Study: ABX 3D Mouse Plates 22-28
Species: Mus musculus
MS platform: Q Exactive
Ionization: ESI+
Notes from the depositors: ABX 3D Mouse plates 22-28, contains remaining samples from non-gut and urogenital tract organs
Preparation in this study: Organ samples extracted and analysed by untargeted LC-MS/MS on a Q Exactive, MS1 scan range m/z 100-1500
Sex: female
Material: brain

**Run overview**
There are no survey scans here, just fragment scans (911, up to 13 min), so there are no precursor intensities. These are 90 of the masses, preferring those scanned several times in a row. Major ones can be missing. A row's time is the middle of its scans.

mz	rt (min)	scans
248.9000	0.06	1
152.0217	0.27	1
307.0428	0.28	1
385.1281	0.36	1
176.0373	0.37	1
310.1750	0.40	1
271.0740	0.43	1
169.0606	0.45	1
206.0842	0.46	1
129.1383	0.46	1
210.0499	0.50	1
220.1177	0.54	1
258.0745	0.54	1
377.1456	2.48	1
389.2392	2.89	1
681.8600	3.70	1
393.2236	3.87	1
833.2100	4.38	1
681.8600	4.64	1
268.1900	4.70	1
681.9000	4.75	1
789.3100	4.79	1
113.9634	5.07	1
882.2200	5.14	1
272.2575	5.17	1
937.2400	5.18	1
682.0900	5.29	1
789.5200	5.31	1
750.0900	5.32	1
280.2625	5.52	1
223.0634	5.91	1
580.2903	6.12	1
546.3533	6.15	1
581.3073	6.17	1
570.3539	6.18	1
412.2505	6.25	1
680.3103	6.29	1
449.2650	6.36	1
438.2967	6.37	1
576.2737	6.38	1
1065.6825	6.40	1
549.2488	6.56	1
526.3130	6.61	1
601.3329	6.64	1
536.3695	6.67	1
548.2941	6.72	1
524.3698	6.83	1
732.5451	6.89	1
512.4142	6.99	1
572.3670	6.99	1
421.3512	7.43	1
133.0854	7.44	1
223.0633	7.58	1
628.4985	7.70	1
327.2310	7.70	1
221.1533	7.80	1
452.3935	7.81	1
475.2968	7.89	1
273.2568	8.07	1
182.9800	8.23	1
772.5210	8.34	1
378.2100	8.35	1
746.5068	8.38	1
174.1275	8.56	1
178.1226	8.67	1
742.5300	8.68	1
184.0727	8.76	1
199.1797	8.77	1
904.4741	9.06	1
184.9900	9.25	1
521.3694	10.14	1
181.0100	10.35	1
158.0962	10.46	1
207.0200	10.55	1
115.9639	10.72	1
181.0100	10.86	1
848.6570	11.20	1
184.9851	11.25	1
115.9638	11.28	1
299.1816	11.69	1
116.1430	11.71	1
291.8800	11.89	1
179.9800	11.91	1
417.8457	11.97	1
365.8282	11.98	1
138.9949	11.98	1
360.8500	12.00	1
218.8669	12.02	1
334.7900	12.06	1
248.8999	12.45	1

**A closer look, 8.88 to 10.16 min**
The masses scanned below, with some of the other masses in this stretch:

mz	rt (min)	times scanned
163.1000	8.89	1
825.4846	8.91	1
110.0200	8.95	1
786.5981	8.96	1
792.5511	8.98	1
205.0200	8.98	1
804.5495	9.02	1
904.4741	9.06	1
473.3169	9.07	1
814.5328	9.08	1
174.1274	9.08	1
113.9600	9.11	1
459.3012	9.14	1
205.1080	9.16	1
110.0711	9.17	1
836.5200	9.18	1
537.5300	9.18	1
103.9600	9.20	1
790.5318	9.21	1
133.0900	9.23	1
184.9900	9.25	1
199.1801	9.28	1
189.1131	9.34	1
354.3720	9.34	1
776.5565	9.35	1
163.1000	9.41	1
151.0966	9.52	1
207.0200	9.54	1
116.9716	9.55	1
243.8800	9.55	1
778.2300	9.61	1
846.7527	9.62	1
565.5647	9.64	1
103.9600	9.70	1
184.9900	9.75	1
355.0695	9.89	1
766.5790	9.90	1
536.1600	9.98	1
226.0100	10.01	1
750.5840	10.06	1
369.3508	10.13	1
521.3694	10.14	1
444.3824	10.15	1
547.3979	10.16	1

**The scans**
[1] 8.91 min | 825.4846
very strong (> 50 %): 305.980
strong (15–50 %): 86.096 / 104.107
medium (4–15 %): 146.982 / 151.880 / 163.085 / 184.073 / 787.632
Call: By mass alone: 104.107 C5H14NO+, 86.096 C5H12N+. Commonly read as 104.107 (choline), though other structures fit. No confident formula. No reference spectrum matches.

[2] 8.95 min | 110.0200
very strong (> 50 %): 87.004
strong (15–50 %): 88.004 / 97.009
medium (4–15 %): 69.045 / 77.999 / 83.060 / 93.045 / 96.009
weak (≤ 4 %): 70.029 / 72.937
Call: No confident formula. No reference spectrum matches.

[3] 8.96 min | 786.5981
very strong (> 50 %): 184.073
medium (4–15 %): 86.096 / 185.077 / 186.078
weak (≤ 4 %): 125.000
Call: Level 3: PC 36:2 | C44H84NO8P | [M+H]+. Only the total of carbons and double bonds is known.
Fragment ions:
  86.096: C5H12N+
  184.073: C5H15NO4P+

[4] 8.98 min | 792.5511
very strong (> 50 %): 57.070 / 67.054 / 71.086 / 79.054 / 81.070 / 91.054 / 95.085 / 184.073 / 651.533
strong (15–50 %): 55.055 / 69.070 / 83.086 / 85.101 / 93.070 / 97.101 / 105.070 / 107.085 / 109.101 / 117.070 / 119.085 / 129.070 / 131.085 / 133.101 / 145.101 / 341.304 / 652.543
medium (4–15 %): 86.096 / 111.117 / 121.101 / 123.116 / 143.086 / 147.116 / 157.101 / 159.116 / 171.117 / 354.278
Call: Ion formula C45H79NO8P+; adduct and structure open. Estimated probability 0.99. Class: Glycerophospholipids.
Fragment ions:
  55.055: C4H7+
  57.070: C4H9+
  67.054: C5H7+
  69.070: C5H9+
  71.086: C5H11+
  79.054: C6H7+
  81.070: C6H9+
  83.086: C6H11+
  85.101: C6H13+
  86.096: C5H12N+
  91.054: C7H7+
  93.070: C7H9+
  95.085: C7H11+
  97.101: C7H13+
  105.070: C8H9+
  107.085: C8H11+
  109.101: C8H13+
  111.117: C8H15+
  117.070: C9H9+
  119.085: C9H11+
  121.101: C9H13+
  123.116: C9H15+
  129.070: C10H9+
  131.085: C10H11+
  133.101: C10H13+
  143.086: C11H11+
  145.101: C11H13+
  147.116: C11H15+
  157.101: C12H13+
  159.116: C12H15+
  171.117: C13H15+
  184.073: C5H15NO4P+
  341.304: C21H41O3+
  354.278: C24H36NO+
  651.533: C43H71O4+
  652.543: C39H75NO4P+

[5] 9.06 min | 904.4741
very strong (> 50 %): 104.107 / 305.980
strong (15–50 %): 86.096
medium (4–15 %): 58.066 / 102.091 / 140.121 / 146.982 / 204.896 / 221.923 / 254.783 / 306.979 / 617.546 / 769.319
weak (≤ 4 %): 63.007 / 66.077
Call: By mass alone: 104.107 C5H14NO+, 102.091 C5H12NO+, 86.096 C5H12N+. Commonly read as 104.107 (choline), 86.096 (leucine or isoleucine immonium), though other structures fit. No confident formula. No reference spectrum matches.

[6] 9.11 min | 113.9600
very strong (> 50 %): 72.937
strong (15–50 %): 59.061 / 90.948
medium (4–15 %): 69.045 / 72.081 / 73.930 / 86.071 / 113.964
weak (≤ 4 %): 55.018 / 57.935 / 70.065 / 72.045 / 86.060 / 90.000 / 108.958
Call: Likely inorganic or metal-containing ion. This scan alone may not settle the call. Estimated probability 0.78.

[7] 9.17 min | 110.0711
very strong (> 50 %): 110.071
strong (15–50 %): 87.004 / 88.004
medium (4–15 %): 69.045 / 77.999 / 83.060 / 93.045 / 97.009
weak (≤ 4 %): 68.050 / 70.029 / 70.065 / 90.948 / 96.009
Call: Tentative composition C5H8N3+. The call may need more than this one scan.

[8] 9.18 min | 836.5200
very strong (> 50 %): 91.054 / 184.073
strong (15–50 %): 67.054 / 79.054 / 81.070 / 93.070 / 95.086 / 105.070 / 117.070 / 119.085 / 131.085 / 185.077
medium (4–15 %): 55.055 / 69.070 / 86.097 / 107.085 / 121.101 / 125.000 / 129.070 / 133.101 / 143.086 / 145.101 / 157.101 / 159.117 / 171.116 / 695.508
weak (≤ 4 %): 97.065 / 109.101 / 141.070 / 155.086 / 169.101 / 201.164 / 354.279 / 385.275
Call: Ion formula C49H75NO8P+; adduct and structure open. Estimated probability 0.95. Class: Glycerophospholipids.
Fragment ions:
  55.055: C4H7+
  67.054: C5H7+
  69.070: C5H9+
  79.054: C6H7+
  81.070: C6H9+
  86.097: C5H12N+
  91.054: C7H7+
  93.070: C7H9+
  95.086: C7H11+
  105.070: C8H9+
  107.085: C8H11+
  117.070: C9H9+
  119.085: C9H11+
  121.101: C9H13+
  125.000: C2H6O4P+
  129.070: C10H9+
  131.085: C10H11+
  133.101: C10H13+
  143.086: C11H11+
  145.101: C11H13+
  157.101: C12H13+
  159.117: C12H15+
  171.116: C13H15+
  184.073: C5H15NO4P+

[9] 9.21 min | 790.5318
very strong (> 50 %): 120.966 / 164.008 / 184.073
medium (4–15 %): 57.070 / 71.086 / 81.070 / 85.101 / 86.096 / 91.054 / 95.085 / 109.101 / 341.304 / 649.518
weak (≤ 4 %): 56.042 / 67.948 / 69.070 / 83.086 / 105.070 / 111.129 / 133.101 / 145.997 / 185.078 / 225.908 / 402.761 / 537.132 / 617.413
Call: Tentative composition C43H78NNaO8P+. Estimated probability 0.58. Class: Glycerophospholipids.
Fragment ions:
  57.070: C4H9+
  71.086: C5H11+
  81.070: C6H9+
  85.101: C6H13+
  86.096: C5H12N+
  91.054: C7H7+
  95.085: C7H11+
  109.101: C8H13+
  164.008: C2H8NNaO4P+
  341.304: C21H41O3+

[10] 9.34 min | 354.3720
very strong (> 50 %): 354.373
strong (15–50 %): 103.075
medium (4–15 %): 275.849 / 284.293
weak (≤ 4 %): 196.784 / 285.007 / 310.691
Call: Ion formula C23H48NO+; adduct and structure open. This scan alone may not settle the call.

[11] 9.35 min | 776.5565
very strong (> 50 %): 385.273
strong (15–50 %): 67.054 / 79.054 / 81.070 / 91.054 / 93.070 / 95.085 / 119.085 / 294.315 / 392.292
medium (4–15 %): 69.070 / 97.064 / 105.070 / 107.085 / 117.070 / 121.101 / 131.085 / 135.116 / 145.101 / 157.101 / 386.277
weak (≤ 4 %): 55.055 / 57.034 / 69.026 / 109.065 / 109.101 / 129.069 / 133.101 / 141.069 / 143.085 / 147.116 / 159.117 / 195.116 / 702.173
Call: Ion formula C45H79NO7P+; adduct and structure open. Estimated probability 0.99. Class: Glycerophospholipids.
Fragment ions:
  67.054: C5H7+
  69.070: C5H9+
  79.054: C6H7+
  81.070: C6H9+
  91.054: C7H7+
  93.070: C7H9+
  95.085: C7H11+
  97.064: C6H9O+
  105.070: C8H9+
  107.085: C8H11+
  117.070: C9H9+
  119.085: C9H11+
  121.101: C9H13+
  131.085: C10H11+
  135.116: C10H15+
  145.101: C11H13+
  157.101: C12H13+
  294.315: C20H40N+
  385.273: C25H37O3+
  392.292: C20H43NO4P+

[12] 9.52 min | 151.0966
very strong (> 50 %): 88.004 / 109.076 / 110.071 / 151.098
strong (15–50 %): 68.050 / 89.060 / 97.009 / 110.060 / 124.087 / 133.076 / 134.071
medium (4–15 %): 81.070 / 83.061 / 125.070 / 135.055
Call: Tentative composition C6H15O4+. This scan alone may not settle the call.

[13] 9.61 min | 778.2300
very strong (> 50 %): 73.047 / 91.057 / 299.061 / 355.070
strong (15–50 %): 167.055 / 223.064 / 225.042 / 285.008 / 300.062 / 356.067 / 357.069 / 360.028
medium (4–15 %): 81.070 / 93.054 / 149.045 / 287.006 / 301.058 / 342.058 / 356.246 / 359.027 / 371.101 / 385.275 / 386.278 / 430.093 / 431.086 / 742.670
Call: Likely siloxane background ion. Estimated probability 0.95.

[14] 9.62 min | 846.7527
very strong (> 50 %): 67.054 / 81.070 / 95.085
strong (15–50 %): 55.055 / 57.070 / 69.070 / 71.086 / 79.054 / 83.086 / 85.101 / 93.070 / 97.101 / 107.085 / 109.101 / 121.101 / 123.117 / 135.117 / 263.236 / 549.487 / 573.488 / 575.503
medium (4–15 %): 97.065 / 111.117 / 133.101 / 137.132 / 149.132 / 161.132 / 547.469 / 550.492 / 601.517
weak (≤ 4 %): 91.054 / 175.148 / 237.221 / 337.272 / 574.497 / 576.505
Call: Lipid: TG 50:3 (C53H96O6, [M+NH4]+).
Fragment ions:
  55.055: C4H7+
  57.070: C4H9+
  67.054: C5H7+
  69.070: C5H9+
  71.086: C5H11+
  79.054: C6H7+
  81.070: C6H9+
  83.086: C6H11+
  85.101: C6H13+
  93.070: C7H9+
  95.085: C7H11+
  97.065: C6H9O+
  97.101: C7H13+
  107.085: C8H11+
  109.101: C8H13+
  111.117: C8H15+
  121.101: C9H13+
  123.117: C9H15+
  133.101: C10H13+
  135.117: C10H15+
  137.132: C10H17+
  149.132: C11H17+
  161.132: C12H17+
  263.236: C18H31O+
  549.487: C35H65O4+
  573.488: C37H65O4+
  575.503: C37H67O4+
  601.517: C39H69O4+

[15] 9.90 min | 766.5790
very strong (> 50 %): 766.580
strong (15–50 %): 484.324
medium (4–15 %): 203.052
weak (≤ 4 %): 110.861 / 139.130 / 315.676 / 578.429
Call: Ion C42H81NNaO9+, likely [M+Na]+ of C42H81NO9; structure open. Estimated probability 0.72.
Fragment ions:
  203.052: C6H12NaO6+
  766.580: C42H81NNaO9+ precursor

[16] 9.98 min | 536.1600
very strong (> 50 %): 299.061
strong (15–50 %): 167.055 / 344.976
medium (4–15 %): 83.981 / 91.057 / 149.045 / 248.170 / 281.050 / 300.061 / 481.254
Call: Likely siloxane background ion. Estimated probability 0.95.

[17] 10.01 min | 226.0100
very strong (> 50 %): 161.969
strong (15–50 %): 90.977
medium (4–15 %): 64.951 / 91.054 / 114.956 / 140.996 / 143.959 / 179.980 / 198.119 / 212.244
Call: Likely inorganic or metal-containing ion. Estimated probability 0.80.

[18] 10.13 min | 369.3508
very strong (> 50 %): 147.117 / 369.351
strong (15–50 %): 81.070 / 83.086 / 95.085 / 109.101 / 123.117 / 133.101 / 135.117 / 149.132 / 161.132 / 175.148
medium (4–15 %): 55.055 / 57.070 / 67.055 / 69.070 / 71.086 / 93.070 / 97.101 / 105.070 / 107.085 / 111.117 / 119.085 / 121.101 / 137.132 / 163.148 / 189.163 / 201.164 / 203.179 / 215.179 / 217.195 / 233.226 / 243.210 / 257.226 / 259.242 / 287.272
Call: Ion formula C27H45+; adduct and structure open. Estimated probability 1.00. Class: Steroids and steroid derivatives.
Fragment ions:
  55.055: C4H7+
  57.070: C4H9+
  67.055: C5H7+
  69.070: C5H9+
  71.086: C5H11+
  81.070: C6H9+
  83.086: C6H11+
  93.070: C7H9+
  95.085: C7H11+
  97.101: C7H13+
  105.070: C8H9+
  107.085: C8H11+
  109.101: C8H13+
  111.117: C8H15+
  119.085: C9H11+
  121.101: C9H13+
  123.117: C9H15+
  133.101: C10H13+
  135.117: C10H15+
  137.132: C10H17+
  147.117: C11H15+
  149.132: C11H17+
  161.132: C12H17+
  163.148: C12H19+
  175.148: C13H19+
  189.163: C14H21+
  201.164: C15H21+
  203.179: C15H23+
  215.179: C16H23+
  217.195: C16H25+
  233.226: C17H29+
  243.210: C18H27+
  257.226: C19H29+
  259.242: C19H31+
  287.272: C21H35+
  369.351: C27H45+ precursor

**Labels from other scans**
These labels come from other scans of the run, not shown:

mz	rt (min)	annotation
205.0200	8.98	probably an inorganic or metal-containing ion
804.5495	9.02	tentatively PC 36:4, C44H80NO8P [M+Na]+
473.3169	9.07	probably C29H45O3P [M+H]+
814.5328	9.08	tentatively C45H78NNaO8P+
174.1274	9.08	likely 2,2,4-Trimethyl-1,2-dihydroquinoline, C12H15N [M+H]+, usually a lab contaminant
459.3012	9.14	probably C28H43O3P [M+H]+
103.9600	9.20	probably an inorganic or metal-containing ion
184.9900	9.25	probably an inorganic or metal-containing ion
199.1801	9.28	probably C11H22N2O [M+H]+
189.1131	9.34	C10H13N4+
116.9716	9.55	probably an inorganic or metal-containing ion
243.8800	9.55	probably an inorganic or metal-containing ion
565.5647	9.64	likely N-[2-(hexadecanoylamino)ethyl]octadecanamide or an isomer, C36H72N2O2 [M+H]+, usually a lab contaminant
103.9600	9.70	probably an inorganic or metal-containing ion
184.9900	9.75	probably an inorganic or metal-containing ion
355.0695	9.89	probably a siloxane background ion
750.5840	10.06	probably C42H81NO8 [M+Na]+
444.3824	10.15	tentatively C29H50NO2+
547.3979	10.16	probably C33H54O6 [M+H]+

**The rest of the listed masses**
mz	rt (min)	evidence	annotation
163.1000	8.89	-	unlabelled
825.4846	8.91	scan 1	unlabelled
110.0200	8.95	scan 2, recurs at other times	unlabelled (perhaps background, or a peak's tail)
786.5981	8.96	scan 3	PC 36:2, C44H84NO8P [M+H]+
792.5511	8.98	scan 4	C45H79NO8P+
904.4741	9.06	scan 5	unlabelled
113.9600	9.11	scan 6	probably an inorganic or metal-containing ion
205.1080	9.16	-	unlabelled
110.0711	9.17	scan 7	tentatively C5H8N3+
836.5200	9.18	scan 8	C49H75NO8P+
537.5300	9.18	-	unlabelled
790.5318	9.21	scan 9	tentatively C43H78NNaO8P+
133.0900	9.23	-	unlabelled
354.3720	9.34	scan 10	probably C23H48NO+
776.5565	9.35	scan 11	C45H79NO7P+
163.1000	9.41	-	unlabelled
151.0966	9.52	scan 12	tentatively C6H15O4+
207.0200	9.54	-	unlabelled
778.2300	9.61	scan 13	probably a siloxane background ion
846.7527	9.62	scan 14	TG 50:3, C53H96O6 [M+NH4]+
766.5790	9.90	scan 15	probably C42H81NO9 [M+Na]+
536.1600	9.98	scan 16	probably a siloxane background ion
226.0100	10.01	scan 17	probably an inorganic or metal-containing ion
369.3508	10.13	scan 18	C27H45+
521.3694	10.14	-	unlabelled